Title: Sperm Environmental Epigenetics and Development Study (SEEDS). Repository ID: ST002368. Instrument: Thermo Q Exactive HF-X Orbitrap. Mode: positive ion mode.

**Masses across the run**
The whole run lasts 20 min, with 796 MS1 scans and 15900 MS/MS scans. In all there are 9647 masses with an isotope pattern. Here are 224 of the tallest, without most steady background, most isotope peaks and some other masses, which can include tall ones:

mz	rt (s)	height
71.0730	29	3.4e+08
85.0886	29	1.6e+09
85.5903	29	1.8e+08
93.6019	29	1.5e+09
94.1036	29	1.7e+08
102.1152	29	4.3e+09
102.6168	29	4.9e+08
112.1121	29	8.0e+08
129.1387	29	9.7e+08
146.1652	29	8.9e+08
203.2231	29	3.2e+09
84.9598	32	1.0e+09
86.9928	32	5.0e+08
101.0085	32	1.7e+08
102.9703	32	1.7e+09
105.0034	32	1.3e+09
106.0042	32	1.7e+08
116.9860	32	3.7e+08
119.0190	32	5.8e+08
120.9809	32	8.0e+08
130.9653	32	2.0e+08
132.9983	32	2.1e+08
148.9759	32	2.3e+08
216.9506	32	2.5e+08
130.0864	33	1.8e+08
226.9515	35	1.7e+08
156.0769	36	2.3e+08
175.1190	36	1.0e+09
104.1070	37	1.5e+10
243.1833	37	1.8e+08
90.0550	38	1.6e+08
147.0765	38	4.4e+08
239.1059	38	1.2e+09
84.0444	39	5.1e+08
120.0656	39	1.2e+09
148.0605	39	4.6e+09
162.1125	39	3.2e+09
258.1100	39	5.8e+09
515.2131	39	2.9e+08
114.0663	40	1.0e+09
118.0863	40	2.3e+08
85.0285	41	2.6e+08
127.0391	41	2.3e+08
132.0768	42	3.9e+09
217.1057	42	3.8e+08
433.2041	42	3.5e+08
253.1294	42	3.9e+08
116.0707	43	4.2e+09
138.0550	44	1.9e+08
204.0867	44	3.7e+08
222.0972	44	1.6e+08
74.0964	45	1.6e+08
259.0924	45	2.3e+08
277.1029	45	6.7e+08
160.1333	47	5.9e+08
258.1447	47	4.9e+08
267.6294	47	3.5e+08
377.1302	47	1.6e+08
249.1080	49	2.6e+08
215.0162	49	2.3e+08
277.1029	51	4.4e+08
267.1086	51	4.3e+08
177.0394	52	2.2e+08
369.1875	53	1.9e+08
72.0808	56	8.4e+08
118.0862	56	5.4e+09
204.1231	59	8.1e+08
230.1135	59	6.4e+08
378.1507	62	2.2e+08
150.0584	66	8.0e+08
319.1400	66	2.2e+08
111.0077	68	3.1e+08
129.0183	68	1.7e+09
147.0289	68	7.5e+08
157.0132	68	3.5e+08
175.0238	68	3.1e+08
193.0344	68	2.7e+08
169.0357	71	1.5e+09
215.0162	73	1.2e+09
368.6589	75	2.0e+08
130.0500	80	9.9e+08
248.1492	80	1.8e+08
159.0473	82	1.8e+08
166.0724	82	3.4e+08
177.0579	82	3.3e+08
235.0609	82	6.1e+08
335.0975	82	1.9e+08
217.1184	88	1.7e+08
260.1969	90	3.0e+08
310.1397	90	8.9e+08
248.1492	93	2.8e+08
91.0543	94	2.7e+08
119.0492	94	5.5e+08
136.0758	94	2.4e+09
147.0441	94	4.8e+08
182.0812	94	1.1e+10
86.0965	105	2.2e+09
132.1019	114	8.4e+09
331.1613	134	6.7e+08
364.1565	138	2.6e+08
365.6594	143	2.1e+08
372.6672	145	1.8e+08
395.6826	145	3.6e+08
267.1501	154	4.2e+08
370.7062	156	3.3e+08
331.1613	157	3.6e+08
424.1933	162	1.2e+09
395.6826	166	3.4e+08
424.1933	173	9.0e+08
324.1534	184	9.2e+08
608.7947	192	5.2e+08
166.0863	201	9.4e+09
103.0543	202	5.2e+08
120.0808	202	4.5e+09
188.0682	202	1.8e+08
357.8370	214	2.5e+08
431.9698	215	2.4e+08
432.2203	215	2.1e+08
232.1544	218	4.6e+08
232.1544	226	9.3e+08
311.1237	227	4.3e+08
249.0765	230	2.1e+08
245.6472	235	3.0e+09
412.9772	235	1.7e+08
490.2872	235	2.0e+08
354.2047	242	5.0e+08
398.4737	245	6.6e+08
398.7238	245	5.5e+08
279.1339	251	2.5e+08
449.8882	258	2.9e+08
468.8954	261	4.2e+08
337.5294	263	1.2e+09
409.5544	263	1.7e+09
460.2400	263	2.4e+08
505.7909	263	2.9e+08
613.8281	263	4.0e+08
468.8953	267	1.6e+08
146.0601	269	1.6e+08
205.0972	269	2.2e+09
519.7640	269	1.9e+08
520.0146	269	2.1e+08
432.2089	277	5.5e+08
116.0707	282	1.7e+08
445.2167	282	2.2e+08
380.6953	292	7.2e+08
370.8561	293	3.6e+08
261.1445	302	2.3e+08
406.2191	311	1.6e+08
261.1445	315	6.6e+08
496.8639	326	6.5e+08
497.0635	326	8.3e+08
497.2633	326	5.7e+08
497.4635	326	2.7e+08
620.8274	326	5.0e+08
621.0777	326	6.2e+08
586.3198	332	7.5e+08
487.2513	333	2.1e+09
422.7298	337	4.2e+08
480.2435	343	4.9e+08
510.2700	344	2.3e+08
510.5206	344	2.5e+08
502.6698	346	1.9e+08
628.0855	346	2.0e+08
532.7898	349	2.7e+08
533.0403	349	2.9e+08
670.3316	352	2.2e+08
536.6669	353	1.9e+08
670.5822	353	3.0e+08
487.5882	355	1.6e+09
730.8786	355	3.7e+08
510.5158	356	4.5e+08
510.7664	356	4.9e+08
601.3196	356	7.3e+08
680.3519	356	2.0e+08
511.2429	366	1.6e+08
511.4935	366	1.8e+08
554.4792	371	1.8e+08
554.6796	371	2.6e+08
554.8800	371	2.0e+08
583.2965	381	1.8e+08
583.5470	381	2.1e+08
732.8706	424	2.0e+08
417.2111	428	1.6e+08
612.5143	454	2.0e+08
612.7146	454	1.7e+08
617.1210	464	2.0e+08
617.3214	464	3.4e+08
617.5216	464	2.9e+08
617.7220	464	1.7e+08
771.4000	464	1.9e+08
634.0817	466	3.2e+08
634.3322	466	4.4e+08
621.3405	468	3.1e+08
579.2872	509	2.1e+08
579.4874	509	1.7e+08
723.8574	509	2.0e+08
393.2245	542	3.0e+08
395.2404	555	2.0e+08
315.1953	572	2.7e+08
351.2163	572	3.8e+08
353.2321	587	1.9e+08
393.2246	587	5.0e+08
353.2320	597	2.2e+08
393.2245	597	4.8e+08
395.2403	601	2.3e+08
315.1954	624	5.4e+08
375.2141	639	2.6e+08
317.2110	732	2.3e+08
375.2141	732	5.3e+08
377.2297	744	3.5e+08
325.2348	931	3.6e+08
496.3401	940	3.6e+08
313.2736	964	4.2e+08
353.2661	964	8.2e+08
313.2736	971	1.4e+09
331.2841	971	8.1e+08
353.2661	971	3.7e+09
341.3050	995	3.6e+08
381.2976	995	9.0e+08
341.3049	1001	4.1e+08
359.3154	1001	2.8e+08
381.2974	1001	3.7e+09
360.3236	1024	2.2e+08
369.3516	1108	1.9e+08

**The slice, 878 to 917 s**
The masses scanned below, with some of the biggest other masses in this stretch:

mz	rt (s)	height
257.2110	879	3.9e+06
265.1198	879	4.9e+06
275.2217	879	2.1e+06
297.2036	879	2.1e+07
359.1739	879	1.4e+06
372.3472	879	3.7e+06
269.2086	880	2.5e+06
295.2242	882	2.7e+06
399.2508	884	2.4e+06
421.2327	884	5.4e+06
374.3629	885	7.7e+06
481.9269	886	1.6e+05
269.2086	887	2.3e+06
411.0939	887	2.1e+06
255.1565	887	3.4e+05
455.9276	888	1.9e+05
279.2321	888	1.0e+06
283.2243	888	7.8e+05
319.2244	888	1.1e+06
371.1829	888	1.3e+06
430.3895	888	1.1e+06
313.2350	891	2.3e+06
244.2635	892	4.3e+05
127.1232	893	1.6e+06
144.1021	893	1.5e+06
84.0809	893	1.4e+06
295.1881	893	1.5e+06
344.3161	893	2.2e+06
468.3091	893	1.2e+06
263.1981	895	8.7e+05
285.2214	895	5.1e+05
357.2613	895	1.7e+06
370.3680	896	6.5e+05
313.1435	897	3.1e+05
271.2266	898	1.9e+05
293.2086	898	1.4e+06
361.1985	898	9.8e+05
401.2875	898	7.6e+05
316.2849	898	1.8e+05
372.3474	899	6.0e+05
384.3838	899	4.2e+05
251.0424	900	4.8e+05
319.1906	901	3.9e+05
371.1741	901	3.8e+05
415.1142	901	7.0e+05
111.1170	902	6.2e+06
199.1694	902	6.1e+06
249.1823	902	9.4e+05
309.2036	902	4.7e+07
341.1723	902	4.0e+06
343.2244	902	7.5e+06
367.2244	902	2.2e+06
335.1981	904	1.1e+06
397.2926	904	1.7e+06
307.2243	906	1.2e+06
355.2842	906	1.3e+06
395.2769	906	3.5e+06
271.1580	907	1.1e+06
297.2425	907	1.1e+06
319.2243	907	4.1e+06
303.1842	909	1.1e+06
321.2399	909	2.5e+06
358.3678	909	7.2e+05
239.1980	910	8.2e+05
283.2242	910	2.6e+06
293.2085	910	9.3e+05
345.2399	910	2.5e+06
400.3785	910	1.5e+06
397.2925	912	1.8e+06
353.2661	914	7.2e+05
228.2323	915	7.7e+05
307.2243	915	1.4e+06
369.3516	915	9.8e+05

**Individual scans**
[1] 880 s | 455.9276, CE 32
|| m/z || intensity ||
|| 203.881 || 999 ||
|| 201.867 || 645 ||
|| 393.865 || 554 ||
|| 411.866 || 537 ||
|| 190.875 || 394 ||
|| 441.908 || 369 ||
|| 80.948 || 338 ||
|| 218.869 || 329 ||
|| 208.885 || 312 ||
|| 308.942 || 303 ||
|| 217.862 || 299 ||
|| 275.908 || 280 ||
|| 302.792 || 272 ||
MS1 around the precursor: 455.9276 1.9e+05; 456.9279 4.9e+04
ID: Reads as inorganic or metal-containing ion. Confidence 0.80.

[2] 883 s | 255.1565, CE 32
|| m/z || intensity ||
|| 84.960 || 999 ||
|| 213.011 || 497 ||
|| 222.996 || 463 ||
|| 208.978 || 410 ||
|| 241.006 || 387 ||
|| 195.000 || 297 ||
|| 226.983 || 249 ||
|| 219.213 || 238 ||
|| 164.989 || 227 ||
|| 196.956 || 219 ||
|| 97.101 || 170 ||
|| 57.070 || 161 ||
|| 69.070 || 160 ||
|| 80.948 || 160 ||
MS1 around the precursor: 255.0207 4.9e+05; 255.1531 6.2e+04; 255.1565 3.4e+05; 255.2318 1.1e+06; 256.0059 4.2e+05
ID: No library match. No confident formula. By mass alone: 97.101 C7H13+, 69.070 C5H9+, 57.070 C4H9+. The spectrum may be mixed.

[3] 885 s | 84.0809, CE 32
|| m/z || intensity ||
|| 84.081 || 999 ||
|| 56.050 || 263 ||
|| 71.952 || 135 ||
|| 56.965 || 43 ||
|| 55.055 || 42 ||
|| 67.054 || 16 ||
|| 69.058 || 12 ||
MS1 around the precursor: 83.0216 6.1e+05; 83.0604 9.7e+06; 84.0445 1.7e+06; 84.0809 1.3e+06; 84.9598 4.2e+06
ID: The ion is C5H10N+. Confidence 1.00.
Peak formulas, by exact mass:
- 55.055 = C4H7+ loss of CH3N
- 56.050 = C3H6N+ loss of C2H4
- 67.054 = C5H7+ loss of NH3
- 84.081 = C5H10N+ (precursor)
Structure candidates, most likely first:
- Prolinol, OCC1CCCN1 as [M+H-H2O]+ 0.19
- piperidin-3-ol, OC1CCCNC1 as [M+H-H2O]+ 0.10
- Tetrahydropyridine, C1=CNCCC1 as [M+H]+ 0.05
- not listed 0.66

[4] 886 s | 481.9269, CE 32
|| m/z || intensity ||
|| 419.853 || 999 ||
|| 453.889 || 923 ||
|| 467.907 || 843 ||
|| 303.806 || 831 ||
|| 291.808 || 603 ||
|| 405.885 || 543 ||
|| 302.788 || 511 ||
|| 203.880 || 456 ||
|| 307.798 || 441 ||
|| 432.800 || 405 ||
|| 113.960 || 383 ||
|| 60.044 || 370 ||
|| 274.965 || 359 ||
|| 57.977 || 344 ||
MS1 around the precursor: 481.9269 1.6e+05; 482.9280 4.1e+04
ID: Reads as inorganic or metal-containing ion. Confidence 0.65.

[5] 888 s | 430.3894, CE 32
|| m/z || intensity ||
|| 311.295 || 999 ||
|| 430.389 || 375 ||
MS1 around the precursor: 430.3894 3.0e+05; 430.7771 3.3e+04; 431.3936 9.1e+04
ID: The ion is C25H52NO4+. Confidence 0.93. Class: Fatty Acyls.
Peak formulas, by exact mass:
- 311.295 = C20H39O2+
- 430.389 = C25H52NO4+ (precursor)

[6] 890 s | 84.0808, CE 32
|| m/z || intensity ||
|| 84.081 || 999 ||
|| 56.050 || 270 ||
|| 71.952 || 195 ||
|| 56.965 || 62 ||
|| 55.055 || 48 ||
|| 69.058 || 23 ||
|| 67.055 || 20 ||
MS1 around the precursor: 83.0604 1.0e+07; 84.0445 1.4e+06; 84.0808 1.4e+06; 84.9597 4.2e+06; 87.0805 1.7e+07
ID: The ion is C5H10N+. Confidence 1.00.
Peak formulas, by exact mass:
- 55.055 = C4H7+ loss of CH3N
- 56.050 = C3H6N+ loss of C2H4
- 67.055 = C5H7+ loss of NH3
- 84.081 = C5H10N+ (precursor)
Structure candidates, most likely first:
- Prolinol, OCC1CCCN1 as [M+H-H2O]+ 0.18
- piperidin-3-ol, OC1CCCNC1 as [M+H-H2O]+ 0.10
- Tetrahydropyridine, C1=CNCCC1 as [M+H]+ 0.05
- not listed 0.67

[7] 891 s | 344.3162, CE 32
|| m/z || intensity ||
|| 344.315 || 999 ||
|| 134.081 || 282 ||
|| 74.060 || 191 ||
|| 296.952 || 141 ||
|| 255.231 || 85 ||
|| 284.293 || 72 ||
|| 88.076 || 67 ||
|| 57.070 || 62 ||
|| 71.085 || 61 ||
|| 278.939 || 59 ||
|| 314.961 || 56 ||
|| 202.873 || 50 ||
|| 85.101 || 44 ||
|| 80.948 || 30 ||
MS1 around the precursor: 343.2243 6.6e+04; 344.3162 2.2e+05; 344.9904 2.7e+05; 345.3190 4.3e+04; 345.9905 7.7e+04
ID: The ion is C20H42NO3+. Confidence 0.96.
Peak formulas, by exact mass:
- 57.070 = C4H9+
- 71.085 = C5H11+
- 74.060 = C3H8NO+
- 85.101 = C6H13+
- 88.076 = C4H10NO+
- 134.081 = C5H12NO3+
- 344.315 = C20H42NO3+ (precursor)

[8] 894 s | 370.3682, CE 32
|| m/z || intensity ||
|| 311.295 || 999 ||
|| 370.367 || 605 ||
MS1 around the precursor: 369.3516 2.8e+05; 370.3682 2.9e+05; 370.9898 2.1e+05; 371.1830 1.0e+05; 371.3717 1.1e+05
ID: C23H48NO2+; most likely C23H48NO2 as [M]+. No structure assigned. Confidence 0.98. Class: Organonitrogen compounds.
Peak formulas, by exact mass:
- 311.295 = C20H39O2+ loss of C3H9N
- 370.367 = C23H48NO2+ (precursor)
Structure candidates for C23H48NO2 [M]+, most likely first:
- Choline stearate, CCCCCCCCCCCCCCCCCC(=O)OCC[N+](C)(C)C 0.63
- not listed 0.37

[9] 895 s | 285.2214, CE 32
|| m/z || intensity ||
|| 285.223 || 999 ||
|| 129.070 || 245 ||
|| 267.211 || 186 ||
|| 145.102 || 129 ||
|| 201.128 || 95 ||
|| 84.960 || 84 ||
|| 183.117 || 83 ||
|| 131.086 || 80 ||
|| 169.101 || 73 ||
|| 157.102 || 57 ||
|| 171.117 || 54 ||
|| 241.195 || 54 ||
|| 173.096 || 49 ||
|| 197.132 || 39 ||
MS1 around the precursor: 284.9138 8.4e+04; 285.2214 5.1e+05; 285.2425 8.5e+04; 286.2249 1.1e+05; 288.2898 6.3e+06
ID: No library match. No confident formula. Losses from the precursor: H2O to 267.211. By mass alone: 171.117 C13H15+, 169.101 C13H13+, 157.102 C12H13+, 131.086 C10H11+, 129.070 C10H9+.

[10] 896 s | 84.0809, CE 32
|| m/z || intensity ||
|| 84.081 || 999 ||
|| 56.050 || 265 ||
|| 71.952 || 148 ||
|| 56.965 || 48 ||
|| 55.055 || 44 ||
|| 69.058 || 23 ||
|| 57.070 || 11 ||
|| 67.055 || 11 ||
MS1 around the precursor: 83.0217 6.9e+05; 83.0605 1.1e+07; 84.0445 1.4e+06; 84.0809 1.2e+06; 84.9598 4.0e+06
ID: The ion is C5H10N+. Confidence 1.00.
Peak formulas, by exact mass:
- 55.055 = C4H7+ loss of CH3N
- 56.050 = C3H6N+ loss of C2H4
- 57.070 = C4H9+ loss of HCN
- 67.055 = C5H7+ loss of NH3
- 84.081 = C5H10N+ (precursor)
Structure candidates, most likely first:
- Prolinol, OCC1CCCN1 as [M+H-H2O]+ 0.19
- piperidin-3-ol, OC1CCCNC1 as [M+H-H2O]+ 0.10
- Tetrahydropyridine, C1=CNCCC1 as [M+H]+ 0.05
- not listed 0.66

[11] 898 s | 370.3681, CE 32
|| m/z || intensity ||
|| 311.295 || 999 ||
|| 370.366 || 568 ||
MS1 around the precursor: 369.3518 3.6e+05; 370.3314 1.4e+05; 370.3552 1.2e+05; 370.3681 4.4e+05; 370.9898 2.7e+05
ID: C23H48NO2+; most likely C23H48NO2 as [M]+. No structure assigned. Confidence 0.97. Class: Organonitrogen compounds.
Peak formulas, by exact mass:
- 311.295 = C20H39O2+ loss of C3H9N
- 370.366 = C23H48NO2+ (precursor)
Structure candidates for C23H48NO2 [M]+, most likely first:
- Choline stearate, CCCCCCCCCCCCCCCCCC(=O)OCC[N+](C)(C)C 0.62
- not listed 0.38

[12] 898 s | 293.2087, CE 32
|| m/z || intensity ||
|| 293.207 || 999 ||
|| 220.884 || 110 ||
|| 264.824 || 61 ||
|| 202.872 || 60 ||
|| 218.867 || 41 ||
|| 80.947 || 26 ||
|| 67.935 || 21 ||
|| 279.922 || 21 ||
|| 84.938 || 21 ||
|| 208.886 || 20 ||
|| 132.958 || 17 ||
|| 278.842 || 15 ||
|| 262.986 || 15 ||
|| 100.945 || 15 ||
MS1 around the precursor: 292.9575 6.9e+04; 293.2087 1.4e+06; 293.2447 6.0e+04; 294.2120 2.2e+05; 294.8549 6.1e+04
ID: Reads as inorganic or metal-containing ion. Confidence 0.80.

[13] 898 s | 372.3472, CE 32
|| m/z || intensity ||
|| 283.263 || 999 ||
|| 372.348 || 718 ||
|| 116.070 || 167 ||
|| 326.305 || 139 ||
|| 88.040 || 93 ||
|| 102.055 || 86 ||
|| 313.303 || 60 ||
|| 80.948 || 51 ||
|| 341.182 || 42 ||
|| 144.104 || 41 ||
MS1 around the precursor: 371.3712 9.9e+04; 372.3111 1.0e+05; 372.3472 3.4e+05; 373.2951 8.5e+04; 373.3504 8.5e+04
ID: The ion is C22H46NO3+. Confidence 0.94.
Peak formulas, by exact mass:
- 88.040 = C3H6NO2+
- 102.055 = C4H8NO2+
- 116.070 = C5H10NO2+
- 283.263 = C18H35O2+ loss of C4H11NO
- 326.305 = C20H40NO2+ loss of C2H6O
- 372.348 = C22H46NO3+ (precursor)

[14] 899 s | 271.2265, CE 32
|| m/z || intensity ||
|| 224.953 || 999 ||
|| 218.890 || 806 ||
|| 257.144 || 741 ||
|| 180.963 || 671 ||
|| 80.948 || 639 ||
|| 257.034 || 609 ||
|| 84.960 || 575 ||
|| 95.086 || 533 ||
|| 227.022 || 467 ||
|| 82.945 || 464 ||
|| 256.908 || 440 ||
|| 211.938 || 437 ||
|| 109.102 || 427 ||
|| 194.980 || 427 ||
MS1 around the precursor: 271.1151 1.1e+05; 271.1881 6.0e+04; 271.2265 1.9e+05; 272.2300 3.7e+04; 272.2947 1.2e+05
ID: Ion formula probably C16H31O3+. This spectrum alone may not be enough to confirm it. Some main peaks are unassigned, so the spectrum may be mixed.

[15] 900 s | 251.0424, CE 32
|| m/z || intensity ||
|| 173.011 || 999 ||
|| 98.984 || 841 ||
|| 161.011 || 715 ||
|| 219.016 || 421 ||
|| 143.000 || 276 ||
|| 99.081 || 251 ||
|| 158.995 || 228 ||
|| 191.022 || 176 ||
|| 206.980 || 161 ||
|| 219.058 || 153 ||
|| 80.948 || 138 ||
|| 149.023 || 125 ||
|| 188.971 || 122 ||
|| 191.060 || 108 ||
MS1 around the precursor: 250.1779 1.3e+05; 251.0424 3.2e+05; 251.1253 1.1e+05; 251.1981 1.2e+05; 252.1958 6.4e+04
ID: Reads as metal adduct ion. Confidence 0.53. The spectrum may be mixed.

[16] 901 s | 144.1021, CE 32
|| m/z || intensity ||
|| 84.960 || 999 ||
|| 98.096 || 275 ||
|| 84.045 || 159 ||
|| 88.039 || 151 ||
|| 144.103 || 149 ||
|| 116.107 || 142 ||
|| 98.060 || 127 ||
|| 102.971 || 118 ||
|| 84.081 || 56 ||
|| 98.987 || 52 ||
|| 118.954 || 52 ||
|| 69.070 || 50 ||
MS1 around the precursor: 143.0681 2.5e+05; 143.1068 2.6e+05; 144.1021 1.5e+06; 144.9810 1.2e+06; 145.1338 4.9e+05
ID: The ion is C7H14NO2+.

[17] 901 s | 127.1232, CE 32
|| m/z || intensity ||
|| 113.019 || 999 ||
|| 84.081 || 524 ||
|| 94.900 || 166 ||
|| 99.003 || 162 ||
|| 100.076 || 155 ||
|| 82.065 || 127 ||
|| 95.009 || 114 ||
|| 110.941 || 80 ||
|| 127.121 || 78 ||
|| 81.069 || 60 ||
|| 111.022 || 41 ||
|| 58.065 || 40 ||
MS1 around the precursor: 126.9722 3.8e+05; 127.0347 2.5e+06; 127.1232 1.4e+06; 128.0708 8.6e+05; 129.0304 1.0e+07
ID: Ion formula probably C7H15N2+. This spectrum alone may not be enough to confirm it. Some main peaks are unassigned, so the spectrum may be mixed. The spectrum may be mixed.

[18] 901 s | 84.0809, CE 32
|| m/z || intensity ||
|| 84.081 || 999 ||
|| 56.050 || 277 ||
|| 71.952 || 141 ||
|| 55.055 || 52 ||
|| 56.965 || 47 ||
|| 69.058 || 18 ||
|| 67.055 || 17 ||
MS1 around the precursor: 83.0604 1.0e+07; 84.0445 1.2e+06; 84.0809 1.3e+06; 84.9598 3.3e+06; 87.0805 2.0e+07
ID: The ion is C5H10N+. Confidence 1.00.
Peak formulas, by exact mass:
- 55.055 = C4H7+ loss of CH3N
- 56.050 = C3H6N+ loss of C2H4
- 67.055 = C5H7+ loss of NH3
- 84.081 = C5H10N+ (precursor)
Structure candidates, most likely first:
- Prolinol, OCC1CCCN1 as [M+H-H2O]+ 0.19
- piperidin-3-ol, OC1CCCNC1 as [M+H-H2O]+ 0.10
- Tetrahydropyridine, C1=CNCCC1 as [M+H]+ 0.05
- not listed 0.66

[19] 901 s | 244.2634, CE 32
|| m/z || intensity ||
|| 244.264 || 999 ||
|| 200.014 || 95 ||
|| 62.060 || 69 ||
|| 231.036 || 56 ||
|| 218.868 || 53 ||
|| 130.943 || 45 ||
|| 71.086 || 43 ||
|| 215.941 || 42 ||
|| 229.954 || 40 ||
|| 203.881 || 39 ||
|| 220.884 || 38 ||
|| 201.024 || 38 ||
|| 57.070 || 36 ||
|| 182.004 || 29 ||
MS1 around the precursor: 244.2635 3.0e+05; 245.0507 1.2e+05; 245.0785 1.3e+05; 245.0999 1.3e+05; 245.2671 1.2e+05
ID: C15H34NO+; most likely C15H33NO as [M+H]+. No structure assigned.

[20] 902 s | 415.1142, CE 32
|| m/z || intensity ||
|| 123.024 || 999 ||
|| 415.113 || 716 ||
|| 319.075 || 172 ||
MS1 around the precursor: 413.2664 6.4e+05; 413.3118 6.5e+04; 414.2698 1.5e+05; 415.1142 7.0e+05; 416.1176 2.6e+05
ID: C26H17F2O3+; most likely C26H16F2O3 as [M+H]+. No structure assigned. Confidence 0.84. Class: Benzene and substituted derivatives.
Peak formulas, by exact mass:
- 123.024 = C7H4FO+
- 415.113 = C26H17F2O3+ (precursor)
Structure candidates for C26H16F2O3 [M+H]+, most likely first:
- O=C(c1ccc(F)cc1)c1ccc(Oc2ccc(C(=O)c3ccc(F)cc3)cc2)cc1 0.46
- O=C(c1ccc(Oc2ccc(C(=O)c3ccccc3F)cc2)cc1)c1ccccc1F 0.07
- O=C(c1ccc(Oc2ccc(C(=O)c3cccc(F)c3)cc2)cc1)c1cccc(F)c1 0.06
- not listed 0.41

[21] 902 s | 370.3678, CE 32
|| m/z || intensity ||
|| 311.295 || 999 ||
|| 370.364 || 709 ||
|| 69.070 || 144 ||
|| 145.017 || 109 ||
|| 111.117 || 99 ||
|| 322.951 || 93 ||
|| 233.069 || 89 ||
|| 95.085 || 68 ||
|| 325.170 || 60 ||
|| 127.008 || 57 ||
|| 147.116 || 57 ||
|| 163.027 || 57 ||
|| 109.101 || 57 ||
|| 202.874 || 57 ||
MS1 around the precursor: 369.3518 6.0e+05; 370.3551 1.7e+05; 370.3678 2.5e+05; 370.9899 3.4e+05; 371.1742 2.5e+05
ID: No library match. Candidate ion formulas, none certain: C23H48NO2+, score 0.70. If right, neutral C23H47NO2, [M+H]+. If C23H48NO2+: assigned ions: 311.295 C20H39O2+, 147.116 C11H15+, 111.117 C8H15+, 109.101 C8H13+, 95.085 C7H11+, 69.070 C5H9+. Losses from the precursor: C3H9N to 311.295. The spectrum may be mixed.

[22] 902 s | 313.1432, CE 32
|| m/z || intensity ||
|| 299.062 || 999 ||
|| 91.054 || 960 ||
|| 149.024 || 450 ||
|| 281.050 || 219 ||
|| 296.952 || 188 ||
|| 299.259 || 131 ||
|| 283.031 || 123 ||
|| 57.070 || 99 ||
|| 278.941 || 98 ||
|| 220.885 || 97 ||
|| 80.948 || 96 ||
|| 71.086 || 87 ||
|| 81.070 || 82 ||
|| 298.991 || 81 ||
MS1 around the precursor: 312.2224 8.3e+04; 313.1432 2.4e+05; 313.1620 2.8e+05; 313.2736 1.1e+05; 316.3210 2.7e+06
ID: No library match. No confident formula. By mass alone: 91.054 C7H7+, 81.070 C6H9+, 71.086 C5H11+, 57.070 C4H9+. The spectrum may be mixed.

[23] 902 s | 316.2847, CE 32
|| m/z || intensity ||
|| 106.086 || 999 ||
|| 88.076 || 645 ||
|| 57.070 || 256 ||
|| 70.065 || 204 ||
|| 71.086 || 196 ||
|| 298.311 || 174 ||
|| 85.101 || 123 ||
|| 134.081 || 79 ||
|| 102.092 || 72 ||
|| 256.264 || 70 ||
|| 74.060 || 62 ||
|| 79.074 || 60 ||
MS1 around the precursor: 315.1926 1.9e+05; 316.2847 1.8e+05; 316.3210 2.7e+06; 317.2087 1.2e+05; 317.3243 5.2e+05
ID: C18H38NO3+; most likely C18H37NO3 as [M+H]+. No structure assigned. Confidence 0.71. The spectrum may be mixed.
Peak formulas, by exact mass:
- 57.070 = C4H9+
- 70.065 = C4H8N+
- 71.086 = C5H11+
- 74.060 = C3H8NO+
- 85.101 = C6H13+
- 88.076 = C4H10NO+
- 102.092 = C5H12NO+
- 106.086 = C4H12NO2+
- 134.081 = C5H12NO3+
- 256.264 = C16H34NO+ loss of C2H4O2
Structure candidates for C18H37NO3 [M+H]+, most likely first:
- N,N-bis(2-hydroxyethyl)tetradecanamide, CCCCCCCCCCCCCC(=O)N(CCO)CCO 0.25
- not listed 0.75

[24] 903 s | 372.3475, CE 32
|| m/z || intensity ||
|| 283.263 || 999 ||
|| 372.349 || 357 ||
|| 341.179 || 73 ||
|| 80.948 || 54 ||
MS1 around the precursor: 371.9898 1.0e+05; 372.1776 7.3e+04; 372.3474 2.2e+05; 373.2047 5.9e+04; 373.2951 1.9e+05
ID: Ion formula probably C22H46NO3+. Another ion of the same compound would help confirm this. Confidence 0.84.
Peak formulas, by exact mass:
- 283.263 = C18H35O2+ loss of C4H11NO
- 372.349 = C22H46NO3+ (precursor)

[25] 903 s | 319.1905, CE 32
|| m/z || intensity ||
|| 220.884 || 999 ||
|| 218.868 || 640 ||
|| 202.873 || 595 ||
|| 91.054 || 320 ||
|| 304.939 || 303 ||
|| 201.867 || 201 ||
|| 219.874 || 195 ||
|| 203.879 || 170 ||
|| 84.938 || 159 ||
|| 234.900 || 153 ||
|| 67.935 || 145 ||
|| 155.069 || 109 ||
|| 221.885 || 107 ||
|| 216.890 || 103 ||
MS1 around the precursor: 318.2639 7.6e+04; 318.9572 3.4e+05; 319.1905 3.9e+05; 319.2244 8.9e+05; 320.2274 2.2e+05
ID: Ion formula probably C19H27O4+. The spectrum may be mixed.

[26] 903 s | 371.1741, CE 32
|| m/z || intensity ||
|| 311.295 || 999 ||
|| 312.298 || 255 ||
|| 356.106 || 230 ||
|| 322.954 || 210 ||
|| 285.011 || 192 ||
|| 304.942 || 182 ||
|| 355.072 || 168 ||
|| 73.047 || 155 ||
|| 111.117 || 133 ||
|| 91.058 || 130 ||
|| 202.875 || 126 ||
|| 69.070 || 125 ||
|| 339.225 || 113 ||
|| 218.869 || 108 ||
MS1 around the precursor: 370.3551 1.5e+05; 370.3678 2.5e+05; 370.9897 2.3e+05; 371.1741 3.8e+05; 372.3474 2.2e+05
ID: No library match. No confident formula. By mass alone: 111.117 C8H15+, 69.070 C5H9+.

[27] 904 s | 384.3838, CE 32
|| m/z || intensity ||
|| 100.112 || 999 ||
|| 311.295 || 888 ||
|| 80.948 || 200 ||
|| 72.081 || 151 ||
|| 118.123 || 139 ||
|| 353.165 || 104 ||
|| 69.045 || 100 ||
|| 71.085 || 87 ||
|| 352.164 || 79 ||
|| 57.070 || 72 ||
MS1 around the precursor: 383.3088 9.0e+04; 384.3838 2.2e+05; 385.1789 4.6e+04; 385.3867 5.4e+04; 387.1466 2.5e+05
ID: Tentatively Diethylaminoethyl stearate, CCCCCCCCCCCCCCCCCC(=O)OCCN(CC)CC or a related isomer (C24H49NO2, [M+H]+). Confidence 0.50. Class: Fatty Acyls.
Peak formulas, by exact mass:
- 57.070 = C4H9+
- 71.085 = C5H11+
- 72.081 = C4H10N+
- 100.112 = C6H14N+
- 118.123 = C6H16NO+
- 311.295 = C20H39O2+ loss of C4H11N

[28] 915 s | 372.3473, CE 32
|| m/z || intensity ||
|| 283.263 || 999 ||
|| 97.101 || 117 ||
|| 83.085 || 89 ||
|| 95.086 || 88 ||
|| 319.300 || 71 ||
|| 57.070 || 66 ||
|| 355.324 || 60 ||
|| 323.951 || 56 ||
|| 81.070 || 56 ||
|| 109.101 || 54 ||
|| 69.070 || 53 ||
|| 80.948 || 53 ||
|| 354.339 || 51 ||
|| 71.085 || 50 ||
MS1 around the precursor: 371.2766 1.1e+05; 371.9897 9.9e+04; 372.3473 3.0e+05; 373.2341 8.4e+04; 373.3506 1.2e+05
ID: C22H46NO3+; most likely C22H42O3 as [M+NH4]+. No structure assigned. Confidence 0.75.
Peak formulas, by exact mass:
- 57.070 = C4H9+
- 69.070 = C5H9+
- 71.085 = C5H11+
- 81.070 = C6H9+
- 83.085 = C6H11+
- 95.086 = C7H11+
- 97.101 = C7H13+
- 109.101 = C8H13+
- 283.263 = C18H35O2+ loss of C4H11NO
- 319.300 = C22H39O+ loss of 2 H2O + NH3

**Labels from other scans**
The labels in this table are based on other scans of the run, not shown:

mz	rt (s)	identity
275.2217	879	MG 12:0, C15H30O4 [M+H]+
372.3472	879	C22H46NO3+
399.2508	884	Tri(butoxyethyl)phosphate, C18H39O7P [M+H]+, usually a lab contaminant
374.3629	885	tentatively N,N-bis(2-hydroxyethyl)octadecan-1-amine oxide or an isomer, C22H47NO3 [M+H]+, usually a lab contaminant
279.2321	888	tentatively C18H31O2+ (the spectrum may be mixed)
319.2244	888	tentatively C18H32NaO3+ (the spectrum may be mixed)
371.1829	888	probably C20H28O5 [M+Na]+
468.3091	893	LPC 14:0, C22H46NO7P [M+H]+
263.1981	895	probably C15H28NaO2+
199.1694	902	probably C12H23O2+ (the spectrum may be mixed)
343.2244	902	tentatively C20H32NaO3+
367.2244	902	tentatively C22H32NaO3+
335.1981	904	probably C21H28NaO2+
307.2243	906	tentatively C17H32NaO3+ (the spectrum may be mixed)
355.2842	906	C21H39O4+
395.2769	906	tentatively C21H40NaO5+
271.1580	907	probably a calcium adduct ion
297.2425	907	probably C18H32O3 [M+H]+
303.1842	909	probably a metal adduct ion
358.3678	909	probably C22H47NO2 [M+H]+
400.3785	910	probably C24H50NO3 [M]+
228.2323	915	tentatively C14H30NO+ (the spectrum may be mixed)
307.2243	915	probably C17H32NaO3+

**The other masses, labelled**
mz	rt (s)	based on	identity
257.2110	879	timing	probably [M+H-H2O]+ of the molecule that gives 275.2217 (MG 12:0)
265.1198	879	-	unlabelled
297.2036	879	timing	probably [M+Na]+ of the molecule that gives 275.2217 (MG 12:0)
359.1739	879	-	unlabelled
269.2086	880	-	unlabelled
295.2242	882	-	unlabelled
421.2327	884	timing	probably [M+Na]+ of the molecule that gives 399.2508 (Tri(butoxyethyl)phosphate), usually a lab contaminant
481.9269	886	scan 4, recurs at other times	probably an inorganic or metal-containing ion (perhaps background, or a peak's tail)
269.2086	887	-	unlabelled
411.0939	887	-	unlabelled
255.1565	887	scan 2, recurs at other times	unlabelled (perhaps background, or a peak's tail)
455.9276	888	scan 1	probably an inorganic or metal-containing ion
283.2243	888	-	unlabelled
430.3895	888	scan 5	C25H52NO4+
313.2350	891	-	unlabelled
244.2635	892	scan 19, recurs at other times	probably C15H33NO [M+H]+ (perhaps background, or a peak's tail)
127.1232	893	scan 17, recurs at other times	tentatively C7H15N2+ (the spectrum may be mixed) (perhaps background, or a peak's tail)
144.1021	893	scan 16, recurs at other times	probably C7H14NO2+ (perhaps background, or a peak's tail)
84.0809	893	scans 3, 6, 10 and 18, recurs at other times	C5H10N+ (perhaps background, or a peak's tail)
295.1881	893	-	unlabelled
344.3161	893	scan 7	C20H42NO3+
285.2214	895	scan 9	unlabelled
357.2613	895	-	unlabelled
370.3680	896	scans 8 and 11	probably C23H48NO2 [M]+
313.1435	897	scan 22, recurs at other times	unlabelled (perhaps background, or a peak's tail)
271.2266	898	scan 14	tentatively C16H31O3+ (the spectrum may be mixed)
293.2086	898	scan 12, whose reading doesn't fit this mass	unlabelled
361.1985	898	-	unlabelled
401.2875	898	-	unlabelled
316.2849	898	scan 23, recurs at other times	probably C18H37NO3 [M+H]+ (the spectrum may be mixed) (perhaps background, or a peak's tail)
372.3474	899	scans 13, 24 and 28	probably C22H42O3 [M+NH4]+
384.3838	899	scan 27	tentatively Diethylaminoethyl stearate or an isomer, C24H49NO2 [M+H]+, usually a lab contaminant
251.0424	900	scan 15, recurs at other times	probably a metal adduct ion (perhaps background, or a peak's tail)
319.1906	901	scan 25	tentatively C19H27O4+ (the spectrum may be mixed)
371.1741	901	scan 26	unlabelled
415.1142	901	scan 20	probably C26H16F2O3 [M+H]+
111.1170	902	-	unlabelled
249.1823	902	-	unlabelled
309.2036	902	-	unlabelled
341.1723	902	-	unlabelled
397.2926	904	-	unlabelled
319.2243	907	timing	probably [M+Na]+ of the molecule that gives 297.2425 (C18H32O3)
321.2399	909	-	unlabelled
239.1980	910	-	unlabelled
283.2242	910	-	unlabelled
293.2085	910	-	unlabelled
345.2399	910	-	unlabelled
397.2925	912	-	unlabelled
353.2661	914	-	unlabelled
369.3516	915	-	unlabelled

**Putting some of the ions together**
- At 879 s, 3 masses probably come from one molecule, MG 12:0 (C15H30O4): 275.2217 [M+H]+, 297.2036 [M+Na]+ and 257.2110 [M+H-H2O]+.
- At 884 s, 2 masses probably come from one molecule, Tri(butoxyethyl)phosphate (C18H39O7P), usually a lab contaminant: 399.2508 [M+H]+ and 421.2327 [M+Na]+.
- At 907 s, 2 masses probably come from one molecule, C18H32O3: 297.2425 [M+H]+ and 319.2243 [M+Na]+.